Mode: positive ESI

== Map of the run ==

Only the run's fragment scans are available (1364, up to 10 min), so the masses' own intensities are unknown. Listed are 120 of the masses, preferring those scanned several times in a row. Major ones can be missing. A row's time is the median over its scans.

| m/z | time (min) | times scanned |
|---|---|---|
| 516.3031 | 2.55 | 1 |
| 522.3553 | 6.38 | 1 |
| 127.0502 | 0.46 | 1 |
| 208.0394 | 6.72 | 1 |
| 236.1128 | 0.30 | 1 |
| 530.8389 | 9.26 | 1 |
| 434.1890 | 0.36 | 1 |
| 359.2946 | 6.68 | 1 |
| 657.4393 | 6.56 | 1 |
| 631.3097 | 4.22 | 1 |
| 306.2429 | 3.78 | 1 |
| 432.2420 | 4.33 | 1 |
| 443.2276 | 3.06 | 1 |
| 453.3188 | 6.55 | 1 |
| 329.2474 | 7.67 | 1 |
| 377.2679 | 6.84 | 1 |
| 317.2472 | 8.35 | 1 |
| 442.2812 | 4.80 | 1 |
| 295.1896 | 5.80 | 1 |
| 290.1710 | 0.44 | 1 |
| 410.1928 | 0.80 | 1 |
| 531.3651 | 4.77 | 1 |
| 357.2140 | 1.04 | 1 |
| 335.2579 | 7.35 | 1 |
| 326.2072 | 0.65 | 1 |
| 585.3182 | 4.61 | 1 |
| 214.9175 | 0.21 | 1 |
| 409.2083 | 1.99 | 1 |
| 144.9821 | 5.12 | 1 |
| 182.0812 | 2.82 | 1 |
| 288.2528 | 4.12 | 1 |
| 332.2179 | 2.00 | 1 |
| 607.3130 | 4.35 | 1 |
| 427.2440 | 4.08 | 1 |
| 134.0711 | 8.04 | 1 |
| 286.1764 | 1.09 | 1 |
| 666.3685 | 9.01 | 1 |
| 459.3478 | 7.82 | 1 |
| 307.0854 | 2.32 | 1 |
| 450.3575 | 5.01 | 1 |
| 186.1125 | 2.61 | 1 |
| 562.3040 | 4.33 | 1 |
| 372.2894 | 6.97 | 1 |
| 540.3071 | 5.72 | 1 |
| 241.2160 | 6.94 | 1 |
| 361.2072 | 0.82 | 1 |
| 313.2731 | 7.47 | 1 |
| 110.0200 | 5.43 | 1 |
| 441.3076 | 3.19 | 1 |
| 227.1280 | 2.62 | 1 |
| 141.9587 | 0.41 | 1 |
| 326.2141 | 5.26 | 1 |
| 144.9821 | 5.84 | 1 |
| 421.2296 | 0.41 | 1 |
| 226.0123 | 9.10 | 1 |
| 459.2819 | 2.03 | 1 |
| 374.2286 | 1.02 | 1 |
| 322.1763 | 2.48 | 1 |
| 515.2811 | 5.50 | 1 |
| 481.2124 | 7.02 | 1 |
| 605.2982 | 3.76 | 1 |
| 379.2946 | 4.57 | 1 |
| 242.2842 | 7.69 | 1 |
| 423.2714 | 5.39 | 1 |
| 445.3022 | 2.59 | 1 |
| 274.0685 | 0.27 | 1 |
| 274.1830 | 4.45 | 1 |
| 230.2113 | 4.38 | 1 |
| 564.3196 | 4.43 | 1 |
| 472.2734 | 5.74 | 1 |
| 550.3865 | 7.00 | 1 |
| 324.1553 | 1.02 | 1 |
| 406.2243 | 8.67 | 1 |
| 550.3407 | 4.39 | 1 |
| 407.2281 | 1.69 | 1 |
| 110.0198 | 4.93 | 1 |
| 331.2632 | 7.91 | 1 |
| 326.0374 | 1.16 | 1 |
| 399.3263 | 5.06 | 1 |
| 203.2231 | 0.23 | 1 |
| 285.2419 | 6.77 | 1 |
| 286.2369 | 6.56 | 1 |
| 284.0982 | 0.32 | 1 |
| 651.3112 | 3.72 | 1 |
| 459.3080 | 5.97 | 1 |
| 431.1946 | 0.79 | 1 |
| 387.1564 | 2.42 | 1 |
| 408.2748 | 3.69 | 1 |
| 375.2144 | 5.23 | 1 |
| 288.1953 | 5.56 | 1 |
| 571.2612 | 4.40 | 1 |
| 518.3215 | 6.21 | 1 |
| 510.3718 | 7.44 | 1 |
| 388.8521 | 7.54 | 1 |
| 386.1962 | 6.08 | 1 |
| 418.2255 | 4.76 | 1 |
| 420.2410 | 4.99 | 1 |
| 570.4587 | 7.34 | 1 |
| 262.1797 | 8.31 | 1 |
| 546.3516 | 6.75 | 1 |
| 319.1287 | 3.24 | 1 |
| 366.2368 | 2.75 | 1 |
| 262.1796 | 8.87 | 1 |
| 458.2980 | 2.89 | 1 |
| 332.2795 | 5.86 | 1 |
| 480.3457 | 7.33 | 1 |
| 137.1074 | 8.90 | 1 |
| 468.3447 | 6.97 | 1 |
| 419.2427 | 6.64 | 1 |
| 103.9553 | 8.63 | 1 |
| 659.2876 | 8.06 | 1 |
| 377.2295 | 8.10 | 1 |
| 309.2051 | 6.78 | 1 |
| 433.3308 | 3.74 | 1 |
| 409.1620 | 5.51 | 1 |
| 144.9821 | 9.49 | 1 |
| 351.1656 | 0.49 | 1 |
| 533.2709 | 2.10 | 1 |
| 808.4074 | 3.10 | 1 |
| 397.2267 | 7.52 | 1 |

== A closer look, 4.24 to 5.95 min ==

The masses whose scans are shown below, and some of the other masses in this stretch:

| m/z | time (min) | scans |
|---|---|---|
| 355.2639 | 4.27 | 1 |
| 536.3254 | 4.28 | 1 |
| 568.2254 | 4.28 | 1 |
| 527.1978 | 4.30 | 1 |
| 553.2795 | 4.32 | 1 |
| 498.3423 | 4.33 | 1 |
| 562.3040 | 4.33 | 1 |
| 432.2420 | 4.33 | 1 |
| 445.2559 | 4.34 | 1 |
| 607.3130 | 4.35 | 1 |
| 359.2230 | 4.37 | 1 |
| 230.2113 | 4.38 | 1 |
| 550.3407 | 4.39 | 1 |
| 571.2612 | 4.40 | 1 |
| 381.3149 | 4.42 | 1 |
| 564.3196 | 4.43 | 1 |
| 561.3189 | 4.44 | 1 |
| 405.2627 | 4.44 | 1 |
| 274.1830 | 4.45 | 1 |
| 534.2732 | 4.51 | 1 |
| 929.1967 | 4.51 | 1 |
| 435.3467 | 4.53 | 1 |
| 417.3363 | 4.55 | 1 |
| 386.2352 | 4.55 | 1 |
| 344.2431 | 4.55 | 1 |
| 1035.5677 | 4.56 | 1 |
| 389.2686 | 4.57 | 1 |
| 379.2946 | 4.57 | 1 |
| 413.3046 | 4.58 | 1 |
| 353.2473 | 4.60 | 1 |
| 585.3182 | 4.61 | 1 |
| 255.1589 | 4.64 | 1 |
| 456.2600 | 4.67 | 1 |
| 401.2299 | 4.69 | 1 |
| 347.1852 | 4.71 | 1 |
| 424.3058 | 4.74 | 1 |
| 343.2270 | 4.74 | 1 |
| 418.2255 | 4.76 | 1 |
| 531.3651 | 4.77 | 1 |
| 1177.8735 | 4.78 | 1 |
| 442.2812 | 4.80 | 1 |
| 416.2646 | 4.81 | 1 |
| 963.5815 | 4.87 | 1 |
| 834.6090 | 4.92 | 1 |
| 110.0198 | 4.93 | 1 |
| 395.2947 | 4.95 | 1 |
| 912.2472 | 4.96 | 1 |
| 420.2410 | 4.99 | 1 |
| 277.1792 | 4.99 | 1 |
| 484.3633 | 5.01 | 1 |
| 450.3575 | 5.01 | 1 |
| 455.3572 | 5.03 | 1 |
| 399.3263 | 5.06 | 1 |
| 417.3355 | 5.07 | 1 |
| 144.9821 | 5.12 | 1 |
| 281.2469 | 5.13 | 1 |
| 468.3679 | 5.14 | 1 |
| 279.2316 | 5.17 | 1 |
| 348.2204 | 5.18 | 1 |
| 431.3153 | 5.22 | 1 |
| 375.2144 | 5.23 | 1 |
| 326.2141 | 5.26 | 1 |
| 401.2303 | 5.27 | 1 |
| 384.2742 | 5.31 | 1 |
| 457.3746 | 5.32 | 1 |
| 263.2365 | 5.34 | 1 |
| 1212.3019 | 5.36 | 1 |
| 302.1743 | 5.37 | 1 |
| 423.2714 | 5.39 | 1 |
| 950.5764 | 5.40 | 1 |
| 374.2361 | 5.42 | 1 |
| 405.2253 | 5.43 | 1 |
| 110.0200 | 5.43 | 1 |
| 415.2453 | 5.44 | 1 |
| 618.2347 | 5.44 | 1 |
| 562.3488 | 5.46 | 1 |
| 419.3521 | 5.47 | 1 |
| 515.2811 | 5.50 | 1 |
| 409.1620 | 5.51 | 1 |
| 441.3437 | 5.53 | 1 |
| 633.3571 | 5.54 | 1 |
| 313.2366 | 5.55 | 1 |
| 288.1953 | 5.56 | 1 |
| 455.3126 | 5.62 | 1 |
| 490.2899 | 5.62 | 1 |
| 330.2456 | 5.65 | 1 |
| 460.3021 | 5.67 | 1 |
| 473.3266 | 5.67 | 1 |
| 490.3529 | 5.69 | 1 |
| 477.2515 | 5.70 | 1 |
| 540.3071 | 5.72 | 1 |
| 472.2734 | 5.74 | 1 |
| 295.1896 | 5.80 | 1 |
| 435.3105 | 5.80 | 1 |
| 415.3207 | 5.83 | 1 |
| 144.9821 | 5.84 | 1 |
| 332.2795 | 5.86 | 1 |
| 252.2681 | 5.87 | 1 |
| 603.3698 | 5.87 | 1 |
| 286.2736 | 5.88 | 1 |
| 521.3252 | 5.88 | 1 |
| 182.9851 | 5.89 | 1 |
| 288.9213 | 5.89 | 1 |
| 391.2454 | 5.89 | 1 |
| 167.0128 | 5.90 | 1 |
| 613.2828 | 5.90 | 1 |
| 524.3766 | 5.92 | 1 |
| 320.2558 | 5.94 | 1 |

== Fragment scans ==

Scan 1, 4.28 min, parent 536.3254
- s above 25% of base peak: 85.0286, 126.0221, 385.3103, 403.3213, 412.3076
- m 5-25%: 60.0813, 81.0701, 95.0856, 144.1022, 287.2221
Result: Tentative composition C26H50NO8S+. Class: Steroids and steroid derivatives. This scan alone may not settle the call.
Peak formulas, by exact mass: 81.0701: C6H9+ | 85.0286: C4H5O2+ | 95.0856: C7H11+ | 287.2221: C16H31O4+ | 412.3076: C23H42NO5+ (C3H8O3S lost)

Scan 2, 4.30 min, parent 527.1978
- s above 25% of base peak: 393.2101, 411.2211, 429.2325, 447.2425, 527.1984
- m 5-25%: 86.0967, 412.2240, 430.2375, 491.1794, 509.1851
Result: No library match. Tentative formulas, best first: C26H36KN2O5S+ 0.16. Losses from the precursor: SO3 to 447.2425. Low-mass fragments fit 86.0967 C5H12N+.

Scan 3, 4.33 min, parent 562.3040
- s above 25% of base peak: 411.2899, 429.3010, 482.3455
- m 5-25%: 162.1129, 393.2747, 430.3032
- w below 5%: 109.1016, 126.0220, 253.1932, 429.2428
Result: Ion formula C27H48NO9S+; adduct and structure open. This scan alone may not settle the call.

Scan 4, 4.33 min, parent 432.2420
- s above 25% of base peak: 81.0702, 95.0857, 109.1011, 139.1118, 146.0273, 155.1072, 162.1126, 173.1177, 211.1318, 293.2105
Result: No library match. Tentative formulas, best first: C21H38NO6S+ 0.84. The first would be C21H37NO6S as [M+H]+. If C21H38NO6S+: assigned product ions: 293.2105 C18H29O3+, 173.1177 C9H17O3+, 162.1126 C7H16NO3+, 155.1072 C9H15O2+, 146.0273 C5H8NO2S+, 139.1118 C9H15O+, 109.1011 C8H13+, 95.0857 C7H11+, 81.0702 C6H9+.

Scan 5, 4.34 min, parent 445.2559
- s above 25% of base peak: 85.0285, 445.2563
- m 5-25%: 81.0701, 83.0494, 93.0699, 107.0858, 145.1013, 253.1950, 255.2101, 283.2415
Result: Tentative composition C24H38NaO6+.
Peak formulas, by exact mass: 81.0701: C6H9+ | 83.0494: C5H7O+ | 85.0285: C4H5O2+ | 93.0699: C7H9+ | 107.0858: C8H11+ | 145.1013: C11H13+ | 253.1950: C19H25+ | 255.2101: C19H27+ (C5H11NaO6 lost) | 283.2415: C21H31+ (C3H7NaO6 lost) | 445.2563: precursor

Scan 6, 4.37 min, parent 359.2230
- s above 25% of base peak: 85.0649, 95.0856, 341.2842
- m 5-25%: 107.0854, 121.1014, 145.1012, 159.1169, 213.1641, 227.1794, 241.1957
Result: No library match. No confident formula. Low-mass fragments fit 159.1169 C12H15+, 145.1012 C11H13+, 121.1014 C9H13+, 107.0854 C8H11+, 95.0856 C7H11+, 85.0649 C5H9O+.

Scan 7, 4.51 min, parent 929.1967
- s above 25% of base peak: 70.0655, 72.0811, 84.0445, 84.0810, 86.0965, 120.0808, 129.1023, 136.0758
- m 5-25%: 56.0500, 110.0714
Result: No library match. No confident formula. Low-mass fragments fit 136.0758 C8H10NO+, 129.1023 C6H13N2O+, 120.0808 C8H10N+, 110.0714 C5H8N3+, 86.0965 C5H12N+, 84.0810 C5H10N+, 84.0445 C4H6NO+, 72.0811 C4H10N+, 70.0655 C4H8N+, 56.0500 C3H6N+. Often a marker: 136.0758 (tyrosine immonium), 120.0808 (phenylalanine immonium), 110.0714 (histidine immonium); isomers are possible.

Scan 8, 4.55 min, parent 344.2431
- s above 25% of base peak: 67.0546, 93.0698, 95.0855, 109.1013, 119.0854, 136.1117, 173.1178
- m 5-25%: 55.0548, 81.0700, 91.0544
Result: Ion formula C18H34NO5+; adduct and structure open. This scan alone may not settle the call.
Peak formulas, by exact mass: 55.0548: C4H7+ | 67.0546: C5H7+ | 81.0700: C6H9+ | 91.0544: C7H7+ | 93.0698: C7H9+ | 95.0855: C7H11+ | 109.1013: C8H13+ | 119.0854: C9H11+ | 173.1178: C9H17O3+ (C9H17NO2 lost)

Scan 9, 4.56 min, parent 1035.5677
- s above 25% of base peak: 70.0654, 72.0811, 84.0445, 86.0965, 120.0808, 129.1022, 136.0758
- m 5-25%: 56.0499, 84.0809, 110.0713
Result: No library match. No confident formula. Low-mass fragments fit 136.0758 C8H10NO+, 129.1022 C6H13N2O+, 120.0808 C8H10N+, 110.0713 C5H8N3+, 86.0965 C5H12N+, 84.0809 C5H10N+, 84.0445 C4H6NO+, 72.0811 C4H10N+, 70.0654 C4H8N+, 56.0499 C3H6N+. Often a marker: 136.0758 (tyrosine immonium), 120.0808 (phenylalanine immonium), 110.0713 (histidine immonium); isomers are possible.

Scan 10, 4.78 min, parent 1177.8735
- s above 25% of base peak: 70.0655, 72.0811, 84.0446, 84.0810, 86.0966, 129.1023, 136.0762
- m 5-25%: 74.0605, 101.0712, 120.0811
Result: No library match. No confident formula. Low-mass fragments fit 136.0762 C8H10NO+, 129.1023 C6H13N2O+, 120.0811 C8H10N+, 101.0712 C4H9N2O+, 86.0966 C5H12N+, 84.0810 C5H10N+, 84.0446 C4H6NO+, 74.0605 C3H8NO+, 72.0811 C4H10N+, 70.0655 C4H8N+. Often a marker: 136.0762 (tyrosine immonium), 120.0811 (phenylalanine immonium), 86.0966 (leucine or isoleucine immonium); isomers are possible.

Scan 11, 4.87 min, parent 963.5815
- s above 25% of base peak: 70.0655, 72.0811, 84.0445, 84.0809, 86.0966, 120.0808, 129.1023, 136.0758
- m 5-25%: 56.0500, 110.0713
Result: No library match. No confident formula. Low-mass fragments fit 136.0758 C8H10NO+, 129.1023 C6H13N2O+, 120.0808 C8H10N+, 110.0713 C5H8N3+, 86.0966 C5H12N+, 84.0809 C5H10N+, 84.0445 C4H6NO+, 72.0811 C4H10N+, 70.0655 C4H8N+, 56.0500 C3H6N+. Often a marker: 136.0758 (tyrosine immonium), 120.0808 (phenylalanine immonium), 110.0713 (histidine immonium); isomers are possible.

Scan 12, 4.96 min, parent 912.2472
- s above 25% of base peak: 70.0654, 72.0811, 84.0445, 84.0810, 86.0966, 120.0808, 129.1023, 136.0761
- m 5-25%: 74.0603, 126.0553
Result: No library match. No confident formula. Low-mass fragments fit 136.0761 C8H10NO+, 129.1023 C6H13N2O+, 126.0553 C6H8NO2+, 120.0808 C8H10N+, 86.0966 C5H12N+, 84.0810 C5H10N+, 84.0445 C4H6NO+, 74.0603 C3H8NO+, 72.0811 C4H10N+, 70.0654 C4H8N+. Often a marker: 136.0761 (tyrosine immonium), 120.0808 (phenylalanine immonium), 86.0966 (leucine or isoleucine immonium); isomers are possible.

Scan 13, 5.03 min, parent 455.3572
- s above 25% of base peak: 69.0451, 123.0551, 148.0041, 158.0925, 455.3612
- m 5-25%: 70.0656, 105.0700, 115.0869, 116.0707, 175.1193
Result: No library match. No confident formula. Low-mass fragments fit 158.0925 C6H12N3O2+, 116.0707 C5H10NO2+, 115.0869 C5H11N2O+, 105.0700 C8H9+, 70.0656 C4H8N+, 69.0451 C3H5N2+. Often a marker: 70.0656 (proline immonium); isomers are possible.

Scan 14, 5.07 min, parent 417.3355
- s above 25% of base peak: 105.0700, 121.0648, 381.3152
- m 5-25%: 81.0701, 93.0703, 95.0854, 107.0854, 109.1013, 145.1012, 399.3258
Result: Ion formula C27H45O3+; adduct and structure open. Class: Steroids and steroid derivatives.
Peak formulas, by exact mass: 81.0701: C6H9+ | 93.0703: C7H9+ | 95.0854: C7H11+ | 105.0700: C8H9+ | 107.0854: C8H11+ | 109.1013: C8H13+ | 121.0648: C8H9O+ | 145.1012: C11H13+ | 381.3152: C27H41O+ (2 H2O lost) | 399.3258: C27H43O2+ (H2O lost)

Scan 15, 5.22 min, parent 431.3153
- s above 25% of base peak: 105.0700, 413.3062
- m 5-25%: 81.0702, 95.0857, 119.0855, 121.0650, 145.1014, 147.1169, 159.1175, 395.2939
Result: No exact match. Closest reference: Muricholic acid, CC(CCC(=O)O)C1CCC2C3C(O)C(O)C4CC(O)CCC4(C)C3CCC12C ([M+H-2H2O]+ 373.2737), shifted by +58.0419 (+C3H6O). (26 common, 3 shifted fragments) Ion formula C27H43O4+. The link is tentative.
Peak formulas, by exact mass: 81.0702: C6H9+ | 95.0857: C7H11+ | 105.0700: C8H9+ | 119.0855: C9H11+ | 145.1014: C11H13+ | 147.1169: C11H15+ | 159.1175: C12H15+ | 395.2939: C27H39O2+ (2 H2O lost) | 413.3062: C27H41O3+ (H2O lost)

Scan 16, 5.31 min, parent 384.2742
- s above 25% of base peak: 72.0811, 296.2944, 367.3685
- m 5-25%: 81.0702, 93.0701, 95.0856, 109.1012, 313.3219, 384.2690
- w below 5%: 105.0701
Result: Tentative composition C21H38NO5+.
Peak formulas, by exact mass: 72.0811: C4H10N+ | 81.0702: C6H9+ | 93.0701: C7H9+ | 95.0856: C7H11+ | 105.0701: C8H9+ | 109.1012: C8H13+ | 296.2944: C19H38NO+ (C2O4 lost)

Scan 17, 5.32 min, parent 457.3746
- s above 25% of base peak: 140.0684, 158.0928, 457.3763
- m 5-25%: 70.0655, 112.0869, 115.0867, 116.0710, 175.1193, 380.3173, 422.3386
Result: Likely formula C24H48N4O4 ([M+H]+, ion C24H49N4O4+). Class: Carboxylic acids and derivatives.
Structure candidates for C24H48N4O4 [M+H]+, most likely first: CCCCCCCCCCCCCCCC(O)CC(=O)NC(CCCNC(=N)N)C(=O)O (in silico) (0.06) | CCCCCCC(O)CCCCCCCCCCC(=O)NC(CCCNC(=N)N)C(=O)O (in silico) (0.05) | other (0.89)
Peak formulas, by exact mass: 70.0655: C4H8N+ | 112.0869: C5H10N3+ | 115.0867: C5H11N2O+ | 116.0710: C5H10NO2+ | 140.0684: C5H8N4O+• | 158.0928: C6H12N3O2+ | 175.1193: C6H15N4O2+ | 380.3173: C23H42NO3+ (CH7N3O lost) | 422.3386: C24H44N3O3+ (H2O + NH3 lost) | 457.3763: precursor

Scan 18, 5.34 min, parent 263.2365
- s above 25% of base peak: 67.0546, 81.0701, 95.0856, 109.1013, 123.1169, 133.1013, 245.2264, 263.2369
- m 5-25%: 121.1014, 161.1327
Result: Ion formula C18H31O+; adduct and structure open. Class: Fatty Acyls.
Peak formulas, by exact mass: 67.0546: C5H7+ (C13H24O lost) | 81.0701: C6H9+ (C12H22O lost) | 95.0856: C7H11+ (C11H20O lost) | 109.1013: C8H13+ (C10H18O lost) | 121.1014: C9H13+ (C9H18O lost) | 123.1169: C9H15+ (C9H16O lost) | 133.1013: C10H13+ (C8H18O lost) | 161.1327: C12H17+ (C6H14O lost) | 245.2264: C18H29+ (H2O lost) | 263.2369: precursor

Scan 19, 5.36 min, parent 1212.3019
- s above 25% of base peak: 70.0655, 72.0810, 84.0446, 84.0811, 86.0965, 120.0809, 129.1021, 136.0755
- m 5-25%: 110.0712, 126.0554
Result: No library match. No confident formula. Low-mass fragments fit 129.1021 C6H13N2O+, 126.0554 C6H8NO2+, 120.0809 C8H10N+, 110.0712 C5H8N3+, 86.0965 C5H12N+, 84.0811 C5H10N+, 84.0446 C4H6NO+, 72.0810 C4H10N+, 70.0655 C4H8N+. Often a marker: 120.0809 (phenylalanine immonium), 86.0965 (leucine or isoleucine immonium), 84.0811 (lysine or pipecolate immonium); isomers are possible.

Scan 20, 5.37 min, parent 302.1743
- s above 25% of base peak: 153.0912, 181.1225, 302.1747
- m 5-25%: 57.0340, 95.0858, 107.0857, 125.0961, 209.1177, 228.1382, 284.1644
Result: Ion formula C18H24NO3+; adduct and structure open.
Peak formulas, by exact mass: 57.0340: C3H5O+ | 95.0858: C7H11+ | 107.0857: C8H11+ (C10H13NO3 lost) | 125.0961: C8H13O+ (C10H11NO2 lost) | 153.0912: C9H13O2+ (C9H11NO lost) | 181.1225: C11H17O2+ (C7H7NO lost) | 209.1177: C12H17O3+ (C6H7N lost) | 228.1382: C15H18NO+ (C3H6O2 lost) | 284.1644: C18H22NO2+ (H2O lost) | 302.1747: precursor

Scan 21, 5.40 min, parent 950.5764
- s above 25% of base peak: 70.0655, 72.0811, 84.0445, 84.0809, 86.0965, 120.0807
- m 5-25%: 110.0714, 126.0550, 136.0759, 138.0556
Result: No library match. No confident formula. Low-mass fragments fit 138.0556 C7H8NO2+, 136.0759 C8H10NO+, 126.0550 C6H8NO2+, 120.0807 C8H10N+, 110.0714 C5H8N3+, 86.0965 C5H12N+, 84.0809 C5H10N+, 84.0445 C4H6NO+, 72.0811 C4H10N+, 70.0655 C4H8N+. Often a marker: 136.0759 (tyrosine immonium), 120.0807 (phenylalanine immonium), 110.0714 (histidine immonium); isomers are possible.

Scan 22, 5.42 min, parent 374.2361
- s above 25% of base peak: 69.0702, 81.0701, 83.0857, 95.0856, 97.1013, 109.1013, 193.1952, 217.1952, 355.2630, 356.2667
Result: Ion formula C19H36NO4S+; adduct and structure open.
Peak formulas, by exact mass: 69.0702: C5H9+ | 81.0701: C6H9+ | 83.0857: C6H11+ | 95.0856: C7H11+ | 97.1013: C7H13+ | 109.1013: C8H13+ | 193.1952: C14H25+ (C5H11NO4S lost) | 217.1952: C16H25+

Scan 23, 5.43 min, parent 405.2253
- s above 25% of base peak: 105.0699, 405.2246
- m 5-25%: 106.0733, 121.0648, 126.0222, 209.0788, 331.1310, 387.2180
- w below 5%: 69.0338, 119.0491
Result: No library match. No confident formula. Low-mass fragments fit 121.0648 C8H9O+, 105.0699 C8H9+, 69.0338 C4H5O+.

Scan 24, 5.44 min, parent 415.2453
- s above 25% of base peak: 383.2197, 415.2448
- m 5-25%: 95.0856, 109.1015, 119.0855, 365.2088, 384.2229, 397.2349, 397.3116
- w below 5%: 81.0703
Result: Likely formula C23H36O5 ([M+Na]+, ion C23H36NaO5+).
Peak formulas, by exact mass: 81.0703: C6H9+ | 95.0856: C7H11+ | 109.1015: C8H13+ | 119.0855: C9H11+ | 383.2197: C22H32NaO4+ (CH4O lost) | 397.2349: C23H34NaO4+ (H2O lost) | 415.2448: precursor

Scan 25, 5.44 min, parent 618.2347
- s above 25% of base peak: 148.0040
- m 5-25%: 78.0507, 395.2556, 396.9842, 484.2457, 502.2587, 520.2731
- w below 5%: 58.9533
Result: [M+Na]+ of C26H45NO10S2; a weak lead is 3-Sulfocholyltaurine, CC(CCC(=O)NCCS(=O)(=O)O)C1CCC2C3C(O)CC4CC(OS(=O)(=O)O)CCC4(C)C3CC(O)C12C or something close to it. Class: Steroids and steroid derivatives.
Structure candidates for C26H45NO10S2 [M+Na]+, most likely first: 3-Sulfocholyltaurine, CC(CCC(=O)NCCS(=O)(=O)O)C1CCC2C3C(O)CC4CC(OS(=O)(=O)O)CCC4(C)C3CC(O)C12C (0.14) | CC(CCC(=O)NCCS(=O)(=O)O)C1CCC2C3C(OS(=O)(=O)O)CC4CC(O)CCC4(C)C3CC(O)C12C (0.09) | CC(CCC(=O)NCCS(=O)(=O)O)C1CCC2C3C(OS(=O)(=O)O)C(O)C4CC(O)CCC4(C)C3CCC12C (0.07) | other (0.70)
Peak formulas, by exact mass: 148.0040: C2H7NNaO3S+ | 520.2731: C26H43NNaO6S+ (H2O4S lost)

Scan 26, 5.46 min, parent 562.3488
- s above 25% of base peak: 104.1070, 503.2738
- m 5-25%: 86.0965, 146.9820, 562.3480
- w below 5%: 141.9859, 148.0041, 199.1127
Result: Tentatively the lipid LPC 18:0;O (C26H54NO8P, [M+Na]+).
Peak formulas, by exact mass: 86.0965: C5H12N+ | 104.1070: C5H14NO+ | 146.9820: C2H5NaO4P+ | 503.2738: C23H45NaO8P+ (C3H9N lost) | 562.3480: precursor

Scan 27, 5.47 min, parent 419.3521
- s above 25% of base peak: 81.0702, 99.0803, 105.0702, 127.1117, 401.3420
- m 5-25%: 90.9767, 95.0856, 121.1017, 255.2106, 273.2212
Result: Ion formula C27H47O3+; adduct and structure open. Class: Steroids and steroid derivatives.
Peak formulas, by exact mass: 81.0702: C6H9+ | 95.0856: C7H11+ | 99.0803: C6H11O+ | 105.0702: C8H9+ | 121.1017: C9H13+ | 127.1117: C8H15O+ | 273.2212: C19H29O+ (C8H18O2 lost) | 401.3420: C27H45O2+ (H2O lost)

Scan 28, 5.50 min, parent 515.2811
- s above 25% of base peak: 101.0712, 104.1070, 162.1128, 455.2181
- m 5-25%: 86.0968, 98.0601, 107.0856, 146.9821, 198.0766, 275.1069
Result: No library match. Tentative formulas, best first: C21H43N2O12+ 0.16. Low-mass fragments fit 162.1128 C7H16NO3+, 107.0856 C8H11+, 104.1070 C5H14NO+, 101.0712 C4H9N2O+, 98.0601 C5H8NO+, 86.0968 C5H12N+. Often a marker: 104.1070 (choline); isomers are possible.

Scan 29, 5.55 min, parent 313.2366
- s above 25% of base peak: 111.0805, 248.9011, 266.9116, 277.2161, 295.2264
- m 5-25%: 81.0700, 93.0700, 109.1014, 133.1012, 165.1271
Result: Likely formula C18H32O4 ([M+H]+, ion C18H33O4+).
Peak formulas, by exact mass: 81.0700: C6H9+ | 93.0700: C7H9+ | 109.1014: C8H13+ | 111.0805: C7H11O+ | 133.1012: C10H13+ | 165.1271: C11H17O+ (C7H16O3 lost) | 277.2161: C18H29O2+ (2 H2O lost) | 295.2264: C18H31O3+ (H2O lost)

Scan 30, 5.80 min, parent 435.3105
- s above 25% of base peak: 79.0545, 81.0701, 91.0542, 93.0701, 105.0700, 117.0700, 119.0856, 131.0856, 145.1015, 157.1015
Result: Likely formula C26H42O5 ([M+H]+, ion C26H43O5+).
Peak formulas, by exact mass: 79.0545: C6H7+ | 81.0701: C6H9+ | 91.0542: C7H7+ | 93.0701: C7H9+ | 105.0700: C8H9+ | 117.0700: C9H9+ | 119.0856: C9H11+ | 131.0856: C10H11+ | 145.1015: C11H13+ | 157.1015: C12H13+

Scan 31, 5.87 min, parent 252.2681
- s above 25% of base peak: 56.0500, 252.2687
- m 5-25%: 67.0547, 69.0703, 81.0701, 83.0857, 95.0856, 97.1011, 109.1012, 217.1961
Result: Ion formula C17H34N+; adduct and structure open.
Peak formulas, by exact mass: 56.0500: C3H6N+ (C14H28 lost) | 67.0547: C5H7+ (C12H27N lost) | 69.0703: C5H9+ (C12H25N lost) | 81.0701: C6H9+ (C11H25N lost) | 83.0857: C6H11+ (C11H23N lost) | 95.0856: C7H11+ (C10H23N lost) | 97.1011: C7H13+ (C10H21N lost) | 109.1012: C8H13+ (C9H21N lost) | 252.2687: precursor

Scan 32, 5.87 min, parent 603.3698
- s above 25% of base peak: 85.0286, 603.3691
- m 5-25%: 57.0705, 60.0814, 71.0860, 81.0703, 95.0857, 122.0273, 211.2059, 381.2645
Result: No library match. No confident formula. Low-mass fragments fit 95.0857 C7H11+, 85.0286 C4H5O2+, 81.0703 C6H9+, 71.0860 C5H11+, 60.0814 C3H10N+, 57.0705 C4H9+. Often a marker: 85.0286 (the acylcarnitine marker); isomers are possible.

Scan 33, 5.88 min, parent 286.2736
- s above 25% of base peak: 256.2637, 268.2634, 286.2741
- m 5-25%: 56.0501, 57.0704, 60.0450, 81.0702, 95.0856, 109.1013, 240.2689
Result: Ion formula C17H36NO2+; adduct and structure open. Class: Organooxygen compounds.
Peak formulas, by exact mass: 56.0501: C3H6N+ | 57.0704: C4H9+ | 60.0450: C2H6NO+ | 81.0702: C6H9+ | 95.0856: C7H11+ | 109.1013: C8H13+ | 240.2689: C16H34N+ (CH2O2 lost) | 256.2637: C16H34NO+ (CH2O lost) | 268.2634: C17H34NO+ (H2O lost) | 286.2741: precursor

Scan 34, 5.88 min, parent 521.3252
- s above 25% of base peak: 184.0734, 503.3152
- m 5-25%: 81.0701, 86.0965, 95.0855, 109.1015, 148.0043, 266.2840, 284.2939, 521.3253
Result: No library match. No confident formula. Losses from the precursor: H2O to 503.3152. Low-mass fragments fit 109.1015 C8H13+, 95.0855 C7H11+, 86.0965 C5H12N+, 81.0701 C6H9+.

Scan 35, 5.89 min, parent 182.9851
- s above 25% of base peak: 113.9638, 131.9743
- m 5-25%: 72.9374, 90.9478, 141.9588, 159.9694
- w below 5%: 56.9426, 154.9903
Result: Reads as inorganic or metal-containing ion.

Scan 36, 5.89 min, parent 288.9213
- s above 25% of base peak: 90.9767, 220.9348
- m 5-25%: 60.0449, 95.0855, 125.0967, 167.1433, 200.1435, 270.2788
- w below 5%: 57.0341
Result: Reads as inorganic or metal-containing ion. This scan alone may not settle the call.

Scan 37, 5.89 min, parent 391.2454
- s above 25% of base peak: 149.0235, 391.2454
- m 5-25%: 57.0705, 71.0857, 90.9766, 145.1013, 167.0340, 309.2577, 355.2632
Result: Tentative composition C21H36NaO5+. Another ion of the same compound would help confirm this.
Peak formulas, by exact mass: 57.0705: C4H9+ | 71.0857: C5H11+ | 145.1013: C11H13+ | 149.0235: C8H5O3+ | 167.0340: C8H7O4+ | 391.2454: precursor

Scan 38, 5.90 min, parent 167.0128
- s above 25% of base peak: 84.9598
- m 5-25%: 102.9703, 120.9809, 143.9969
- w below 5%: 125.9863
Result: Reads as inorganic or metal-containing ion.

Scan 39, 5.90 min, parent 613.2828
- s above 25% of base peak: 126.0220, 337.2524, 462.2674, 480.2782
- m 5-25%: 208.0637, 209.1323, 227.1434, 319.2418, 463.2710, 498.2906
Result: Ion formula C26H49N2O10S2+; adduct and structure open. Class: Steroids and steroid derivatives.
Peak formulas, by exact mass: 126.0220: C2H8NO3S+ | 208.0637: C7H14NO4S+ | 227.1434: C16H19O+ | 498.2906: C23H48NO6S2+ (C3HNO4 lost)

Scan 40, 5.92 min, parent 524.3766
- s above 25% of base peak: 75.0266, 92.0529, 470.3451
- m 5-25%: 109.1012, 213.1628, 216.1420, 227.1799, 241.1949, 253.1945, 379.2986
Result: Likely formula C30H53NO4S ([M+H]+, ion C30H54NO4S+).
Structure candidates for C30H53NO4S [M+H]+, most likely first: CSCCNC(=O)C(C)CCCC(C)C1CCC2C3C(O)CC4CC(O)CCC4(C)C3CC(O)C12C (in silico) (0.22) | other (0.78)
Peak formulas, by exact mass: 75.0266: C3H7S+ | 92.0529: C3H10NS+ | 109.1012: C8H13+ | 216.1420: C11H22NOS+ | 227.1799: C17H23+ | 241.1949: C18H25+ | 253.1945: C19H25+ | 379.2986: C27H39O+ | 470.3451: C30H48NOS+ (3 H2O lost)

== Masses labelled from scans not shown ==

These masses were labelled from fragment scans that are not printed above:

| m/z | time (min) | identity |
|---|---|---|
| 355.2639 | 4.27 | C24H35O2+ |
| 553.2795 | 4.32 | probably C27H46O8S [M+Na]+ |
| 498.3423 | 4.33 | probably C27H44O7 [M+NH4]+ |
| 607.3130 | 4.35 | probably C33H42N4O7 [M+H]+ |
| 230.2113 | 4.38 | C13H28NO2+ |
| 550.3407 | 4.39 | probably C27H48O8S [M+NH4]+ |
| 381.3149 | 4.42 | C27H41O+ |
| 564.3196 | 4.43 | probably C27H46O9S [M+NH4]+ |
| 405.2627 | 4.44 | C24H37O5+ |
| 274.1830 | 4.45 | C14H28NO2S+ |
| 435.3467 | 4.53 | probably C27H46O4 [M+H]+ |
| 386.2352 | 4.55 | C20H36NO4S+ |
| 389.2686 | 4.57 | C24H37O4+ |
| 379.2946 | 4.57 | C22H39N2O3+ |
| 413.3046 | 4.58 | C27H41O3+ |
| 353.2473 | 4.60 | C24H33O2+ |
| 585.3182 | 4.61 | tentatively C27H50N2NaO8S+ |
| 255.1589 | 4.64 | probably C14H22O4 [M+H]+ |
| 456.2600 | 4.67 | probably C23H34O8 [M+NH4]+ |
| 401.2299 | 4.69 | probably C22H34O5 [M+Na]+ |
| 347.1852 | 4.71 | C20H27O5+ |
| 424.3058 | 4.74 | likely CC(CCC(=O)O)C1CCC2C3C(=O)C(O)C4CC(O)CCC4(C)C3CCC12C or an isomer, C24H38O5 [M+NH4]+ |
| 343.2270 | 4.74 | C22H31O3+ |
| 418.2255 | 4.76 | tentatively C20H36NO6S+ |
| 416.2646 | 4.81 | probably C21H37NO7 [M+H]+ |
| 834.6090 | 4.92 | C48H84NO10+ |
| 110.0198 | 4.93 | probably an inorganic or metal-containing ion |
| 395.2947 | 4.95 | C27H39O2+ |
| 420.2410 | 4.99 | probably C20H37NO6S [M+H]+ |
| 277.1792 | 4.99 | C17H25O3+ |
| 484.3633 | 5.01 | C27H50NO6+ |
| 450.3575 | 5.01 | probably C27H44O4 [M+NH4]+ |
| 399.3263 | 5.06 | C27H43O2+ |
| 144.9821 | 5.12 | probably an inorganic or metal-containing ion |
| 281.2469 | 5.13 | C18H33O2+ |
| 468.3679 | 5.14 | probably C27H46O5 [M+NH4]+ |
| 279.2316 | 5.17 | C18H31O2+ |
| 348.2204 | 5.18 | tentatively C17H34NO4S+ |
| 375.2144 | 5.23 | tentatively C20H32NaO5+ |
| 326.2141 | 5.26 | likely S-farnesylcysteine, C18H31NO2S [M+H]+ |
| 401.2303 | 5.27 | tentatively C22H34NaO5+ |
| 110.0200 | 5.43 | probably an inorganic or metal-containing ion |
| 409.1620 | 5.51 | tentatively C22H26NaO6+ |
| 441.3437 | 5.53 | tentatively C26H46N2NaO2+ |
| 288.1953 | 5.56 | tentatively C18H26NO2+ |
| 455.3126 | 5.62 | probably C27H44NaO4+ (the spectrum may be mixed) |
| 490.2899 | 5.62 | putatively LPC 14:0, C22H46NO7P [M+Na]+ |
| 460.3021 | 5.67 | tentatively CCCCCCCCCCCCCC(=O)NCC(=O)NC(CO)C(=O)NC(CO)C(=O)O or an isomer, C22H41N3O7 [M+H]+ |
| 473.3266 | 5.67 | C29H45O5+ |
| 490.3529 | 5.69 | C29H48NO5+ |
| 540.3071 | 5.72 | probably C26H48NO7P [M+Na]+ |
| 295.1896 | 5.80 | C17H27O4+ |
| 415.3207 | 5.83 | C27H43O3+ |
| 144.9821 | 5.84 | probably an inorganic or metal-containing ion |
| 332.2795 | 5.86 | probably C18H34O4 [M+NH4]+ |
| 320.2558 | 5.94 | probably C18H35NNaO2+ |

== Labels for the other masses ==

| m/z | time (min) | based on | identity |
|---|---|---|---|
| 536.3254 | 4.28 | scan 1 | tentatively C26H50NO8S+ |
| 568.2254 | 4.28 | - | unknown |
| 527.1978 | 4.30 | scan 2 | unknown |
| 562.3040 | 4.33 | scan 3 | probably C27H48NO9S+ |
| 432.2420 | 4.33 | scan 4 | unknown |
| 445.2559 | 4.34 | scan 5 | tentatively C24H38NaO6+ |
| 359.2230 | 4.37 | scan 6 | unknown |
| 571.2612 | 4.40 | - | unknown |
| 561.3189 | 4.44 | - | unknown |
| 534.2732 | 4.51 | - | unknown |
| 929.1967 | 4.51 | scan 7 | unknown |
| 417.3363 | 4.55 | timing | probably [M+H-H2O]+ of the molecule that gives 435.3467 (C27H46O4) |
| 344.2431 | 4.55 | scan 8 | probably C18H34NO5+ |
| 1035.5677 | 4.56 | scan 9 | unknown |
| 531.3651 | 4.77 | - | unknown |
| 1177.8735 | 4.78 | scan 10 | unknown |
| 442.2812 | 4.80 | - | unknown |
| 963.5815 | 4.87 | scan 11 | unknown |
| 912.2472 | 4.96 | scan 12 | unknown |
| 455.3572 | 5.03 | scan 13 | unknown |
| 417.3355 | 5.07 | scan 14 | C27H45O3+ |
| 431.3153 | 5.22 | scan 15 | C27H43O4+ |
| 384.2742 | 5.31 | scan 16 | tentatively C21H38NO5+ |
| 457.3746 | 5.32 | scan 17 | probably C24H48N4O4 [M+H]+ |
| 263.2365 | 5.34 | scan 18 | C18H31O+ |
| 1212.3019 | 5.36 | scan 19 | unknown |
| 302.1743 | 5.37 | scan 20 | C18H24NO3+ |
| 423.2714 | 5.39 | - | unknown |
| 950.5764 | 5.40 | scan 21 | unknown |
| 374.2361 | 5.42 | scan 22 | C19H36NO4S+ |
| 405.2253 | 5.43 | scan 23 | unknown |
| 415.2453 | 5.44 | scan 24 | probably C23H36O5 [M+Na]+ |
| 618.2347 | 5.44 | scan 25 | tentatively 3-Sulfocholyltaurine or an isomer, C26H45NO10S2 [M+Na]+ |
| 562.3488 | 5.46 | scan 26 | tentatively LPC 18:0;O, C26H54NO8P [M+Na]+ |
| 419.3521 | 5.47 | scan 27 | C27H47O3+ |
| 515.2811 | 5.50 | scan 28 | unknown |
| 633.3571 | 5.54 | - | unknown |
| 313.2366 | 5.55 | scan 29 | probably C18H32O4 [M+H]+ |
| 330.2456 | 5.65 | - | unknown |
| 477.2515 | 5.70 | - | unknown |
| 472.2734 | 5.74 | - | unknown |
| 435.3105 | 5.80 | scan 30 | probably C26H42O5 [M+H]+ |
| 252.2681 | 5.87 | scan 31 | C17H34N+ |
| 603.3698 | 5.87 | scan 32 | unknown |
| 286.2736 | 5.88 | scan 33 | C17H36NO2+ |
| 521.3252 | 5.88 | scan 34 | unknown |
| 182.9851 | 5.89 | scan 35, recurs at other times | probably an inorganic or metal-containing ion (perhaps background, or a peak's tail) |
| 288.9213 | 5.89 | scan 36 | probably an inorganic or metal-containing ion |
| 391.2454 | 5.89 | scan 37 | tentatively C21H36NaO5+ |
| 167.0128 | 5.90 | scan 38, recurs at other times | probably an inorganic or metal-containing ion (perhaps background, or a peak's tail) |
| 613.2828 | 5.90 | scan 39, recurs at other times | C26H49N2O10S2+ (perhaps background, or a peak's tail) |
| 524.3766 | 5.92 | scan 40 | probably C30H53NO4S [M+H]+ |

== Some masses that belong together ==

- At 4.53 min, 2 masses probably come from one molecule, C27H46O4: 435.3467 [M+H]+ and 417.3363 [M+H-H2O]+.